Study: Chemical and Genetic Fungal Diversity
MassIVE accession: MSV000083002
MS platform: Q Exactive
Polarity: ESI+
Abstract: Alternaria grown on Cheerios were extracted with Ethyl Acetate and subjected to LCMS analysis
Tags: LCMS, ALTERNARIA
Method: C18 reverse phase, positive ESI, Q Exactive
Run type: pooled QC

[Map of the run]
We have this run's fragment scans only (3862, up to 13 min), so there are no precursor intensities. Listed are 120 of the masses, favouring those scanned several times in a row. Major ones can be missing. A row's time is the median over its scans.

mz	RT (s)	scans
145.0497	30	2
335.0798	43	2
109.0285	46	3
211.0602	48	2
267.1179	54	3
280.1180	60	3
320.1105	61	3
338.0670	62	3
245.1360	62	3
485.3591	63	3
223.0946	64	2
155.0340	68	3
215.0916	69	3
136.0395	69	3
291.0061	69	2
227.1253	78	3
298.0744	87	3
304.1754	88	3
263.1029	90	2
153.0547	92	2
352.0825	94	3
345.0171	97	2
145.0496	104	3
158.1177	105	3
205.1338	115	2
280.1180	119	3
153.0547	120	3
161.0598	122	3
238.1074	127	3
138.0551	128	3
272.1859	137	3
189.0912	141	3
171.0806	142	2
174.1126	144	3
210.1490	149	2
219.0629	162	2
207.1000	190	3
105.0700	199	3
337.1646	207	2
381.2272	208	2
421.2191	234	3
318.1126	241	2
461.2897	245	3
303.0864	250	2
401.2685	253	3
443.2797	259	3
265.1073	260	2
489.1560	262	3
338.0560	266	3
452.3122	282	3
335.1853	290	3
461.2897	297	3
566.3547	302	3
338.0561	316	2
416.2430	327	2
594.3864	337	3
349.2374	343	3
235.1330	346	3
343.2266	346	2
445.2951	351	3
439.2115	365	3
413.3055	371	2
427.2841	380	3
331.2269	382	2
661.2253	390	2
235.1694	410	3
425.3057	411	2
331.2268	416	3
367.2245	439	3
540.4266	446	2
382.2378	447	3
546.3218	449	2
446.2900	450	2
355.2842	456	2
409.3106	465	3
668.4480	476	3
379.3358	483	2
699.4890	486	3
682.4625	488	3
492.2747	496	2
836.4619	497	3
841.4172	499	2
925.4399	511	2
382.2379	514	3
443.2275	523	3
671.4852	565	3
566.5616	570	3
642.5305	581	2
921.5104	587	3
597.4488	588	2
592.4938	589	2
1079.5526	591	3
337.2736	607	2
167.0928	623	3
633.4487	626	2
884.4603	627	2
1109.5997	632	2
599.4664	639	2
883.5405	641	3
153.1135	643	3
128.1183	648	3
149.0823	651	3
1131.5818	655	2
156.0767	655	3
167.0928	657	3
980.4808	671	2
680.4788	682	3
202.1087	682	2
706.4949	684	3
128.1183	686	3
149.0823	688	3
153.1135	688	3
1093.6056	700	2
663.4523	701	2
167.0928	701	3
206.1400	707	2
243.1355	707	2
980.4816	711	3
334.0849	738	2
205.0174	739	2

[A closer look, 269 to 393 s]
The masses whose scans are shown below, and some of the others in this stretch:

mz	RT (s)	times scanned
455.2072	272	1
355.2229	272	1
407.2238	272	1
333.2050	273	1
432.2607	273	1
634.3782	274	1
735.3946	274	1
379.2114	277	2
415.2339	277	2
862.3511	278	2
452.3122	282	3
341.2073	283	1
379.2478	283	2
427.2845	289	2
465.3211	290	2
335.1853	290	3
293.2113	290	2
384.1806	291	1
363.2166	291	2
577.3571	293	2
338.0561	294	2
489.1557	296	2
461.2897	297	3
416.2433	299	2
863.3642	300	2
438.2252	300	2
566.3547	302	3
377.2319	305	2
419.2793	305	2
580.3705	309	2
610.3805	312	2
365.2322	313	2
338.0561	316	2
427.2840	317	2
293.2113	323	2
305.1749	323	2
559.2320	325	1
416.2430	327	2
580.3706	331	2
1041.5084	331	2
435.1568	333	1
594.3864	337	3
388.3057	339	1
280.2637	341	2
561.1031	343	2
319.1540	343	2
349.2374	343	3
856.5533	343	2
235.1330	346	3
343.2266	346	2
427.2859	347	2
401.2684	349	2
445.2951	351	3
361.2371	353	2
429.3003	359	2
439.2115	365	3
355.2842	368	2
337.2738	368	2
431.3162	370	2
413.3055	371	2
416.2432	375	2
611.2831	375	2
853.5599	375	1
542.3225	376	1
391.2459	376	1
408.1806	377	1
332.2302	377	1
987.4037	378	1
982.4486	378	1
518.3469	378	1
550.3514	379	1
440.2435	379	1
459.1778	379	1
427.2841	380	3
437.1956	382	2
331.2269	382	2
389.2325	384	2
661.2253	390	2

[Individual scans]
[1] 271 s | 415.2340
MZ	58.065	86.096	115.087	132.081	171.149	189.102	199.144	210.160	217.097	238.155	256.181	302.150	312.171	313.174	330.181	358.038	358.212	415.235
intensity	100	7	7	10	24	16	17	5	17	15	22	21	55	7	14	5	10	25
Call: Tentoxin, C22H30N4O4, [M+H]+, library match (level 2). SMILES c1cccc(C=C2C(=O)NCC(=O)N(C)C(C)C(=O)NC(CC(C)C)C(=O)N2C)c1 No standard was run, so an isomer is possible. Class: Organic acids and derivatives / Carboxylic acids and derivatives.
Annotated peaks:
  m/z 415.235 C22H31N4O4+ precursor
  m/z 358.212 C20H28N3O3+ loss of C2H3NO
  m/z 330.181 C18H24N3O3+ loss of C4H7NO
  m/z 312.171 C18H22N3O2+
  m/z 302.150 C16H20N3O3+
  m/z 256.181 C16H22N3+
  m/z 238.155 C12H20N3O2+
  m/z 217.097 C12H13N2O2+
  m/z 210.160 C11H20N3O+
  m/z 199.144 C10H19N2O2+
  m/z 189.102 C11H13N2O+
  m/z 171.149 C9H19N2O+
  m/z 132.081 C9H10N+
  m/z 115.087 C5H11N2O+
  m/z 86.096 C5H12N+
  m/z 58.065 C3H8N+

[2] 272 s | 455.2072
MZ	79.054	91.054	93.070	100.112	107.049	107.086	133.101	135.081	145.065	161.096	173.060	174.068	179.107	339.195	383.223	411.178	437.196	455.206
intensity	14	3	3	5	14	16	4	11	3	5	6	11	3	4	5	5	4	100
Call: Losses from the precursor: H2O to 437.196. Fragments with one fitting formula: 135.081 C9H11O+, 133.101 C10H13+, 107.086 C8H11+, 107.049 C7H7O+, 100.112 C6H14N+, 93.070 C7H9+, 91.054 C7H7+, 79.054 C6H7+. Possible markers: 91.054 (benzyl or tropylium). Ranked ion formulas (unconfirmed): C27H27N4O3+ 0.09. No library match.

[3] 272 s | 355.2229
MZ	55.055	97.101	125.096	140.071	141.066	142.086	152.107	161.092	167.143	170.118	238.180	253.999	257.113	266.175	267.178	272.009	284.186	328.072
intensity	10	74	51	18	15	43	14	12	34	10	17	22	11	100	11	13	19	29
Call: Likely formula C18H30N2O5 ([M+H]+, ion C18H31N2O5+).
Annotated peaks:
  m/z 284.186 C15H26NO4+ loss of C3H5NO
  m/z 266.175 C15H24NO3+ loss of C3H7NO2
  m/z 257.113 C11H17N2O5+ loss of C7H14
  m/z 238.180 C14H24NO2+
  m/z 170.118 C9H16NO2+
  m/z 167.143 C11H19O+
  m/z 161.092 C6H13N2O3+
  m/z 152.107 C9H14NO+
  m/z 142.086 C7H12NO2+
  m/z 141.066 C6H9N2O2+
  m/z 140.071 C7H10NO2+
  m/z 125.096 C8H13O+
  m/z 97.101 C7H13+
  m/z 55.055 C4H7+
Candidates for C18H30N2O5 [M+H]+, with the chance of each:
  0.20 CCC(C)C1OC(=O)C(C)NC(=O)CN(C)C(=O)C(C)(C)C(=O)C1C
  0.80 other

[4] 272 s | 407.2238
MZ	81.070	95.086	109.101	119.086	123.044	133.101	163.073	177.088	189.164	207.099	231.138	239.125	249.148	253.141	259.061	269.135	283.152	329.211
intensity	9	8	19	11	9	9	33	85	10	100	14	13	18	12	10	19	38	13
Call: Tentative composition C15H31N6O7+.
Annotated peaks:
  m/z 269.135 C9H21N2O7+
  m/z 249.148 C13H19N3O2+•
  m/z 207.099 C8H11N6O+
  m/z 177.088 C7H9N6+
  m/z 163.073 C6H7N6+
  m/z 133.101 C10H13+
  m/z 123.044 C7H7O2+
  m/z 119.086 C9H11+
  m/z 109.101 C8H13+
  m/z 95.086 C7H11+
  m/z 81.070 C6H9+
Candidates for C15H30N6O7 [M+H]+, with the chance of each:
  0.49 COCOCN(COC)c1nc(N(CO)COC)nc(N(COC)COC)n1
  0.51 other

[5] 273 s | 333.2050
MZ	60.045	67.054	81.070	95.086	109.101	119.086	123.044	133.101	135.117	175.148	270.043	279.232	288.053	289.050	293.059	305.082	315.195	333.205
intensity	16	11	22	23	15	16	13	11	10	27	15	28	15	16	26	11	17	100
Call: Losses from the precursor: H2O to 315.195. Fragments with one fitting formula: 135.117 C10H15+, 133.101 C10H13+, 123.044 C7H7O2+, 119.086 C9H11+, 109.101 C8H13+, 95.086 C7H11+, 81.070 C6H9+, 67.054 C5H7+, 60.045 C2H6NO+. Formula: undetermined. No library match.

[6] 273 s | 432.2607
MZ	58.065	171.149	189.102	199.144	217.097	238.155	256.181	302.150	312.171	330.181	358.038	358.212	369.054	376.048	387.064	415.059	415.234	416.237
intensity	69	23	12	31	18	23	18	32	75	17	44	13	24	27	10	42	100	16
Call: Appears at about the same time as scan 1, and together they fit one molecule, C22H30N4O4, as [M+H]+ there and [M+NH4]+ here. Tentatively Tentoxin, CC(C)CC1NC(=O)C(C)N(C)C(=O)CNC(=O)C(=Cc2ccccc2)N(C)C1=O or a related isomer (C22H30N4O4, [M+NH4]+). Class: Carboxylic acids and derivatives.
Annotated peaks:
  m/z 415.234 C22H31N4O4+ loss of NH3
  m/z 358.212 C20H28N3O3+ loss of C2H6N2O
  m/z 330.181 C18H24N3O3+
  m/z 312.171 C18H22N3O2+
  m/z 302.150 C16H20N3O3+
  m/z 256.181 C16H22N3+
  m/z 238.155 C12H20N3O2+
  m/z 217.097 C12H13N2O2+
  m/z 199.144 C10H19N2O2+
  m/z 189.102 C11H13N2O+
  m/z 171.149 C9H19N2O+
  m/z 58.065 C3H8N+

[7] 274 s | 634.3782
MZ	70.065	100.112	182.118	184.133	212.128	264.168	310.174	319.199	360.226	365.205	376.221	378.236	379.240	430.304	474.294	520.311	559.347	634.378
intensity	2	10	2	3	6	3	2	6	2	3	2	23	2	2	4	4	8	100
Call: Likely formula C30H53N5O8 ([M+Na]+, ion C30H53N5NaO8+).
Annotated peaks:
  m/z 634.378 C30H53N5NaO8+ precursor
  m/z 559.347 C28H48N4NaO6+ loss of C2H5NO2
  m/z 520.311 C24H43N5NaO6+
  m/z 376.221 C18H31N3NaO4+
  m/z 365.205 C17H30N2NaO5+
  m/z 360.226 C18H31N3NaO3+
  m/z 319.199 C16H28N2NaO3+
  m/z 310.174 C13H25N3NaO4+
  m/z 264.168 C12H23N3NaO2+
  m/z 212.128 C11H18NO3+
  m/z 184.133 C10H18NO2+
  m/z 182.118 C10H16NO2+
  m/z 100.112 C6H14N+
  m/z 70.065 C4H8N+

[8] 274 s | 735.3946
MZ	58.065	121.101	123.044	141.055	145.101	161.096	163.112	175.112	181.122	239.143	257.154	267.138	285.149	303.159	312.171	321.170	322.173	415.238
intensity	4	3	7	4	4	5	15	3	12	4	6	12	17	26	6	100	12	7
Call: Fragments with one fitting formula: 163.112 C11H15O+, 123.044 C7H7O2+. Formula: undetermined. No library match.

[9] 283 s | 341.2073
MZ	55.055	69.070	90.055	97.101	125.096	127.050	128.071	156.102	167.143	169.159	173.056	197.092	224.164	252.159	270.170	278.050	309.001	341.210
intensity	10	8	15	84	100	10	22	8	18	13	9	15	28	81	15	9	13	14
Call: Tentative composition C17H29N2O5+.
Annotated peaks:
  m/z 341.210 C17H29N2O5+ precursor
  m/z 270.170 C14H24NO4+ loss of C3H5NO
  m/z 252.159 C14H22NO3+ loss of C3H7NO2
  m/z 224.164 C13H22NO2+
  m/z 197.092 C9H13N2O3+
  m/z 173.056 C6H9N2O4+
  m/z 169.159 C11H21O+
  m/z 167.143 C11H19O+
  m/z 156.102 C8H14NO2+
  m/z 128.071 C6H10NO2+
  m/z 127.050 C5H7N2O2+
  m/z 125.096 C8H13O+
  m/z 97.101 C7H13+
  m/z 90.055 C3H8NO2+
  m/z 69.070 C5H9+
  m/z 55.055 C4H7+

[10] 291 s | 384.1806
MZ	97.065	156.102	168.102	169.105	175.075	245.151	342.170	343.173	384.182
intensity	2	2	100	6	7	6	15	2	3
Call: Tentative composition C22H26NO5+. Another ion of the same compound would help confirm this.
Annotated peaks:
  m/z 384.182 C22H26NO5+ precursor
  m/z 342.170 C20H24NO4+ loss of C2H2O
  m/z 175.075 C11H11O2+
  m/z 168.102 C9H14NO2+

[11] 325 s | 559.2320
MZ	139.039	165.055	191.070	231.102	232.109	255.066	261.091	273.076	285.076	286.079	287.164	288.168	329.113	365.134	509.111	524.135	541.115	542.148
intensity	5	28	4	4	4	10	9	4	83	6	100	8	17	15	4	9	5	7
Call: Ranked ion formulas (unconfirmed): C25H39N2O10S+ 0.20. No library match.

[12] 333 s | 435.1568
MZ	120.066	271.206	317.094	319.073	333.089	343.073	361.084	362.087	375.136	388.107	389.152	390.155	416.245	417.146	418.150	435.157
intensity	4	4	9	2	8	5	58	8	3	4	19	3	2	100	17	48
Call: Likely formula C23H27ClO6 ([M+H]+, ion C23H28ClO6+).
Annotated peaks:
  m/z 435.157 C23H28ClO6+ precursor
  m/z 417.146 C23H26ClO5+ loss of H2O
  m/z 389.152 C22H26ClO4+ loss of CH2O2
  m/z 361.084 C19H18ClO5+ loss of C4H10O
  m/z 333.089 C18H18ClO4+
  m/z 317.094 C18H18ClO3+
Candidates for C23H27ClO6 [M+H]+, with the chance of each:
  0.08 chaetomugilin D, CCC(C)C=CC1=CC2=C(Cl)C(=O)C3(C)OC4(O)C(C)C(C)OC(=O)C4C3C2=CO1
  0.03 CCC(C)C=CC1=CC2=C(Cl)C(=O)C3OC4(O)C(C)C(C)OC(=O)C4(C)C3C2=CO1
  0.89 other

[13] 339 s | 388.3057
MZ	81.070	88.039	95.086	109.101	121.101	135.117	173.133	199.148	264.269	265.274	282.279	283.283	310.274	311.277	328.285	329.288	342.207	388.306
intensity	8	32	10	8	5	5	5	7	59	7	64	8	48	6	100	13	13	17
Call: Likely formula C21H41NO5 ([M+H]+, ion C21H42NO5+).
Annotated peaks:
  m/z 388.306 C21H42NO5+ precursor
  m/z 328.285 C19H38NO3+ loss of C2H4O2
  m/z 310.274 C19H36NO2+ loss of C2H6O3
  m/z 282.279 C18H36NO+
  m/z 264.269 C18H34N+
  m/z 199.148 C15H19+
  m/z 173.133 C13H17+
  m/z 135.117 C10H15+
  m/z 121.101 C9H13+
  m/z 109.101 C8H13+
  m/z 95.086 C7H11+
  m/z 88.039 C3H6NO2+
  m/z 81.070 C6H9+

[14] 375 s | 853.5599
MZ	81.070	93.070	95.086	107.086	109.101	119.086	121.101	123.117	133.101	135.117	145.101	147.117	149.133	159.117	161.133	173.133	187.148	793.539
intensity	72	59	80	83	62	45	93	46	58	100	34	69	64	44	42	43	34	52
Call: Tentative composition C54H77O8+. Another ion of the same compound would help confirm this.
Annotated peaks:
  m/z 793.539 C52H73O6+ loss of C2H4O2
  m/z 187.148 C14H19+
  m/z 173.133 C13H17+
  m/z 161.133 C12H17+
  m/z 159.117 C12H15+
  m/z 149.133 C11H17+
  m/z 147.117 C11H15+
  m/z 145.101 C11H13+
  m/z 135.117 C10H15+
  m/z 133.101 C10H13+
  m/z 123.117 C9H15+
  m/z 121.101 C9H13+
  m/z 119.086 C9H11+
  m/z 109.101 C8H13+
  m/z 107.086 C8H11+
  m/z 95.086 C7H11+
  m/z 93.070 C7H9+
  m/z 81.070 C6H9+

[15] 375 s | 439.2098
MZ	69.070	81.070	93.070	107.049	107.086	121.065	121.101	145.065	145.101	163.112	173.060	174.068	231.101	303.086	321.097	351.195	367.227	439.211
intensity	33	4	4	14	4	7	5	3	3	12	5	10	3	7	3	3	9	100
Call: Likely formula C26H30O6 ([M+H]+, ion C26H31O6+).
Annotated peaks:
  m/z 439.211 C26H31O6+ precursor
  m/z 367.227 C24H31O3+ loss of C2O3
  m/z 351.195 C23H27O3+ loss of C3H4O3
  m/z 303.086 C16H15O6+
  m/z 231.101 C14H15O3+
  m/z 174.068 C11H10O2+•
  m/z 173.060 C11H9O2+
  m/z 163.112 C11H15O+
  m/z 145.101 C11H13+
  m/z 145.065 C10H9O+
  m/z 121.101 C9H13+
  m/z 121.065 C8H9O+
  m/z 107.086 C8H11+
  m/z 107.049 C7H7O+
  m/z 93.070 C7H9+
  m/z 81.070 C6H9+
  m/z 69.070 C5H9+
Candidates for C26H30O6 [M+H]+, with the chance of each:
  0.10 CCC(C)C=CC=CC=CC(=O)C=C(O)C1=C2CC3=C(COC(C)C3)C(=O)C2(C)OC1=O (in silico)
  0.90 other

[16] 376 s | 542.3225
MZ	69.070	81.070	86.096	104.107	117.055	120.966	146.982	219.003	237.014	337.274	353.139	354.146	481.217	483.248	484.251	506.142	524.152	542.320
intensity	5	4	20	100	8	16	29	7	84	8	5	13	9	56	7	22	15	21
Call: Likely formula C26H50NO7P ([M+Na]+, ion C26H50NNaO7P+). Class: Glycerophospholipids. This scan alone may not settle the call.
Annotated peaks:
  m/z 542.320 C26H50NNaO7P+ precursor
  m/z 483.248 C23H41NaO7P+ loss of C3H9N
  m/z 337.274 C21H37O3+
  m/z 237.014 C5H11NaO7P+
  m/z 219.003 C5H9NaO6P+
  m/z 146.982 C2H5NaO4P+
  m/z 117.055 C5H9O3+
  m/z 104.107 C5H14NO+
  m/z 86.096 C5H12N+
  m/z 81.070 C6H9+
  m/z 69.070 C5H9+

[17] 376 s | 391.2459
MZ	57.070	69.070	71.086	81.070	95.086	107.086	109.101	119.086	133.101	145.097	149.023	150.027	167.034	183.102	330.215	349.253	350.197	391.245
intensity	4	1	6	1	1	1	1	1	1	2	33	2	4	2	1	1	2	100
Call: Tentative composition C21H36NaO5+. This scan alone may not settle the call.
Annotated peaks:
  m/z 391.245 C21H36NaO5+ precursor
  m/z 183.102 C10H15O3+
  m/z 167.034 C8H7O4+
  m/z 149.023 C8H5O3+
  m/z 109.101 C8H13+
  m/z 71.086 C5H11+
  m/z 57.070 C4H9+

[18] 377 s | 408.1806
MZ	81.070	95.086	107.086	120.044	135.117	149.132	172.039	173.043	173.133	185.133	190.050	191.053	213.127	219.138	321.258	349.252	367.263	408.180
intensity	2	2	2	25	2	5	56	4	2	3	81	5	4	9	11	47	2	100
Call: Tentative composition C24H26NO5+.
Annotated peaks:
  m/z 408.180 C24H26NO5+ precursor
  m/z 219.138 C14H19O2+
  m/z 213.127 C15H17O+
  m/z 190.050 C10H8NO3+
  m/z 185.133 C14H17+
  m/z 172.039 C10H6NO2+
  m/z 149.132 C11H17+
  m/z 120.044 C7H6NO+

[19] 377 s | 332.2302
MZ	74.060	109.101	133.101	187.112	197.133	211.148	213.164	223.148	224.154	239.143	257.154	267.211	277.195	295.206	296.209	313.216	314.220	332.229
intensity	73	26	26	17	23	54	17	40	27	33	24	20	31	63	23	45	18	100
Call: Ion formula C21H31O3+; adduct and structure open. Class: Prenol lipids. The selected precursor is its M+1 isotope peak.

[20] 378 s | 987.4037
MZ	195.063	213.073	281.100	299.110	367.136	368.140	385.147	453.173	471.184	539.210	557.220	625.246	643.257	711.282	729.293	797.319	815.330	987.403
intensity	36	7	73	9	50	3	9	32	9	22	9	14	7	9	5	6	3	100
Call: Likely formula C44H68O23 ([M+Na]+, ion C44H68NaO23+). Class: Carboxylic acids and derivatives.
Annotated peaks:
  m/z 987.403 C44H68NaO23+ precursor
  m/z 815.330 C36H56NaO19+
  m/z 797.319 C36H54NaO18+
  m/z 729.293 C32H50NaO17+
  m/z 711.282 C32H48NaO16+
  m/z 643.257 C28H44NaO15+
  m/z 625.246 C28H42NaO14+
  m/z 557.220 C24H38NaO13+
  m/z 471.184 C20H32NaO11+
  m/z 453.173 C20H30NaO10+
  m/z 385.147 C16H26NaO9+
  m/z 367.136 C16H24NaO8+
  m/z 299.110 C12H20NaO7+
  m/z 281.100 C12H18NaO6+
  m/z 213.073 C8H14NaO5+
  m/z 195.063 C8H12NaO4+
Candidates for C44H68O23 [M+Na]+, with the chance of each:
  0.22 CC(O)CC(=O)OC(C)CC(=O)OC(C)CC(=O)OC(C)CC(=O)OC(C)CC(=O)OC(C)CC(=O)OC(C)CC(=O)OC(C)CC(=O)OC(C)CC(=O)OC(C)CC(=O)OC(C)CC(=O)O (in silico)
  0.78 other

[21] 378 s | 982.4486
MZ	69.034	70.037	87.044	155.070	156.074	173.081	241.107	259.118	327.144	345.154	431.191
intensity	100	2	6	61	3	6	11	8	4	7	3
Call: Elutes with scan 20, and together they fit one molecule, C44H68O23, as [M+Na]+ there and [M+NH4]+ here. The ion is then C44H72NO23+.
Annotated peaks:
  m/z 345.154 C16H25O8+
  m/z 259.118 C12H19O6+
  m/z 241.107 C12H17O5+
  m/z 173.081 C8H13O4+
  m/z 155.070 C8H11O3+
  m/z 87.044 C4H7O2+
  m/z 69.034 C4H5O+
Candidates for C44H68O23 [M+NH4]+, with the chance of each:
  0.19 CC(O)CC(=O)OC(C)CC(=O)OC(C)CC(=O)OC(C)CC(=O)OC(C)CC(=O)OC(C)CC(=O)OC(C)CC(=O)OC(C)CC(=O)OC(C)CC(=O)OC(C)CC(=O)OC(C)CC(=O)O (in silico)
  0.81 other

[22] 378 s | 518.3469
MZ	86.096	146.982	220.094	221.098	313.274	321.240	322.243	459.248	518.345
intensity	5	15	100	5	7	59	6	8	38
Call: Tentative composition C28H49NNaO6+.
Annotated peaks:
  m/z 518.345 C28H49NNaO6+ precursor
  m/z 321.240 C18H34NaO3+
  m/z 313.274 C19H37O3+
  m/z 220.094 C10H15NNaO3+
  m/z 86.096 C5H12N+

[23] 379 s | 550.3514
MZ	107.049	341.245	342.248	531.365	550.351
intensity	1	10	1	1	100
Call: Likely formula C32H49NO5 ([M+Na]+, ion C32H49NNaO5+). Another ion of the same compound would help confirm this.
Annotated peaks:
  m/z 550.351 C32H49NNaO5+ precursor
  m/z 341.245 C21H34NaO2+
  m/z 107.049 C7H7O+

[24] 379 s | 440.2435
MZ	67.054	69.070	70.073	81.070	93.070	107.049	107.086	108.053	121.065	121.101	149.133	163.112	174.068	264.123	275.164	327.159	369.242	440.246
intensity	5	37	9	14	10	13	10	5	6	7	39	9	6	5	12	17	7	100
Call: Tentative composition C26H34NO5+. Another ion of the same compound would help confirm this.
Annotated peaks:
  m/z 440.246 C26H34NO5+ precursor
  m/z 369.242 C24H33O3+ loss of C2HNO2
  m/z 327.159 C20H23O4+
  m/z 275.164 C17H23O3+
  m/z 264.123 C14H18NO4+
  m/z 174.068 C11H10O2+•
  m/z 163.112 C11H15O+
  m/z 149.133 C11H17+
  m/z 121.101 C9H13+
  m/z 121.065 C8H9O+
  m/z 107.086 C8H11+
  m/z 107.049 C7H7O+
  m/z 93.070 C7H9+
  m/z 81.070 C6H9+
  m/z 69.070 C5H9+
  m/z 67.054 C5H7+

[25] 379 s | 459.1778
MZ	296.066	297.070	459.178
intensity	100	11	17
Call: Likely formula C26H28O6 ([M+Na]+, ion C26H28NaO6+).
Annotated peaks:
  m/z 459.178 C26H28NaO6+ precursor
  m/z 296.066 C15H13NaO5+•

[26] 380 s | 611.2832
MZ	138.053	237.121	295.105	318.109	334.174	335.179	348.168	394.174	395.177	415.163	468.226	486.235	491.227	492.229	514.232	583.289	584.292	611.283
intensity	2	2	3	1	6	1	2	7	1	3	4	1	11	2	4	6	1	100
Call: Tentative composition C33H40N4NaO6+.
Annotated peaks:
  m/z 611.283 C33H40N4NaO6+ precursor
  m/z 583.289 C32H40N4NaO5+ loss of CO
  m/z 514.232 C28H33N3NaO5+ loss of C5H7NO
  m/z 491.227 C25H32N4NaO5+
  m/z 486.235 C27H33N3NaO4+
  m/z 468.226 C27H31N3NaO3+
  m/z 394.174 C20H25N3NaO4+
  m/z 348.168 C19H23N3NaO2+
  m/z 334.174 C15H25N3NaO4+
  m/z 318.109 C15H16N3O5+
  m/z 295.105 C15H16N2NaO3+
  m/z 237.121 C10H18N2NaO3+
  m/z 138.053 C5H9NNaO2+
Candidates for C33H40N4O6 [M+Na]+, with the chance of each:
  0.13 CC(C)C1NC(=O)C2CCCN2C(=O)C(Cc2ccccc2)NC(=O)C(Cc2ccccc2)OC(=O)C2CCCN2C1=O (in silico)
  0.87 other

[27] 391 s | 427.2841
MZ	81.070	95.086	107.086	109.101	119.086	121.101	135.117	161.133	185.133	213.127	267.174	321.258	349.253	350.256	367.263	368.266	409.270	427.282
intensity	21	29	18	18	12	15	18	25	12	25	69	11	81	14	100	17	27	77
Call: Ion formula C27H39O4+; adduct and structure open.
Annotated peaks:
  m/z 427.282 C27H39O4+ precursor
  m/z 367.263 C25H35O2+ loss of C2H4O2
  m/z 349.253 C25H33O+ loss of C2H6O3
  m/z 321.258 C24H33+
  m/z 267.174 C19H23O+
  m/z 213.127 C15H17O+
  m/z 185.133 C14H17+
  m/z 161.133 C12H17+
  m/z 135.117 C10H15+
  m/z 121.101 C9H13+
  m/z 119.086 C9H11+
  m/z 109.101 C8H13+
  m/z 107.086 C8H11+
  m/z 95.086 C7H11+
  m/z 81.070 C6H9+

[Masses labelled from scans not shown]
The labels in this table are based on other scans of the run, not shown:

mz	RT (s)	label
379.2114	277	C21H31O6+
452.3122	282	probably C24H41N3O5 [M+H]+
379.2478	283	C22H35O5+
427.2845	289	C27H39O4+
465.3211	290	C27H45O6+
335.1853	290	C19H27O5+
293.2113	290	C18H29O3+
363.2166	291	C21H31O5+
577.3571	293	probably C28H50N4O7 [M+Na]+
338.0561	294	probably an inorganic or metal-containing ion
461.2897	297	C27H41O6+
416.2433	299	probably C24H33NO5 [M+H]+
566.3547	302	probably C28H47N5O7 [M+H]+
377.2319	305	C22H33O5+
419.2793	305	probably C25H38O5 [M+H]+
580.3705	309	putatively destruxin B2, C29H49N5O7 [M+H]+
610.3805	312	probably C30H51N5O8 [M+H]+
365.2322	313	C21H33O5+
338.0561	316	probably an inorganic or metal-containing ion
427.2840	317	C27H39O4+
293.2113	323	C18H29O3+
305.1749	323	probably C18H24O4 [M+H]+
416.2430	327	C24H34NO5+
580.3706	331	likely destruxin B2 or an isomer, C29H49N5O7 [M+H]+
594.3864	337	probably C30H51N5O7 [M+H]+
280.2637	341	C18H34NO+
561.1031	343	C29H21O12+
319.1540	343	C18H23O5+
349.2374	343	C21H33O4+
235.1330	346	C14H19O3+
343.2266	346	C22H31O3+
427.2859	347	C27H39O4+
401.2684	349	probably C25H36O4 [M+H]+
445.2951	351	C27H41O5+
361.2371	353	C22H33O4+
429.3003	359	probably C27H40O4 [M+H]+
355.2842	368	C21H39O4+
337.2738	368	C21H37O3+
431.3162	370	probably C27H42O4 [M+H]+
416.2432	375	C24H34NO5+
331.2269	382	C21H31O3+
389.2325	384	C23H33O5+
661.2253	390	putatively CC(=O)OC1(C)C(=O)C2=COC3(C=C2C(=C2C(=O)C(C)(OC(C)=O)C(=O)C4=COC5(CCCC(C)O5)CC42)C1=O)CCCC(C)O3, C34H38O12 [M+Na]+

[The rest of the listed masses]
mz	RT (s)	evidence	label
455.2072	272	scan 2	no label
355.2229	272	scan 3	probably C18H30N2O5 [M+H]+
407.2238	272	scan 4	tentatively C15H31N6O7+
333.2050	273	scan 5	no label
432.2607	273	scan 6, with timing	probably [M+NH4]+ of the molecule that gives 415.2339 (putatively Tentoxin or an isomer)
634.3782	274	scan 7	probably C30H53N5O8 [M+Na]+
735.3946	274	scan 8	no label
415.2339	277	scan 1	putatively Tentoxin or an isomer, C22H30N4O4 [M+H]+
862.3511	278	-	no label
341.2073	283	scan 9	tentatively C17H29N2O5+
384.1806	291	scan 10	tentatively C22H26NO5+
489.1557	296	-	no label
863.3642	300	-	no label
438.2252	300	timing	probably [M+Na]+ of the molecule that gives 416.2433 (C24H33NO5)
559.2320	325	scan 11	no label
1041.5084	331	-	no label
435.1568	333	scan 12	probably C23H27ClO6 [M+H]+
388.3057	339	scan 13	probably C21H41NO5 [M+H]+
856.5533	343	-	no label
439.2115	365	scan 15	probably C26H30O6 [M+H]+
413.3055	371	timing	probably [M+H-H2O]+ of the molecule that gives 431.3162 (C27H42O4)
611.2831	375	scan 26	tentatively C33H40N4NaO6+
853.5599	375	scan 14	tentatively C54H77O8+
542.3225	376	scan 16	probably C26H50NO7P [M+Na]+
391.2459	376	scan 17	tentatively C21H36NaO5+
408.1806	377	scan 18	tentatively C24H26NO5+
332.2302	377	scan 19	perhaps an isotope peak of C21H31O3+
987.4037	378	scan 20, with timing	probably [M+Na]+ of the molecule that gives 982.4486 (C44H68O23)
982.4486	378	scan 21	probably C44H68O23 [M+NH4]+
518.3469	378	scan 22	tentatively C28H49NNaO6+
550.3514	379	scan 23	probably C32H49NO5 [M+Na]+
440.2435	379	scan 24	tentatively C26H34NO5+
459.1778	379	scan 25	probably C26H28O6 [M+Na]+
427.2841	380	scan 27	C27H39O4+
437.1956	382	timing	probably [M+H]+ of the molecule that gives 459.1778 (C26H28O6)

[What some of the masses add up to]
- At 277 s, 2 masses probably come from one molecule, putatively Tentoxin or an isomer (C22H30N4O4): 415.2339 [M+H]+ and 432.2607 [M+NH4]+.
- At 299 s, 2 masses probably come from one molecule, C24H33NO5: 416.2433 [M+H]+ and 438.2252 [M+Na]+.
- At 370 s, 2 masses probably come from one molecule, C27H42O4: 431.3162 [M+H]+ and 413.3055 [M+H-H2O]+.
- At 378 s, 2 masses probably come from one molecule, C44H68O23: 982.4486 [M+NH4]+ and 987.4037 [M+Na]+.
- At 379 s, 2 masses probably come from one molecule, C26H28O6: 459.1778 [M+Na]+ and 437.1956 [M+H]+.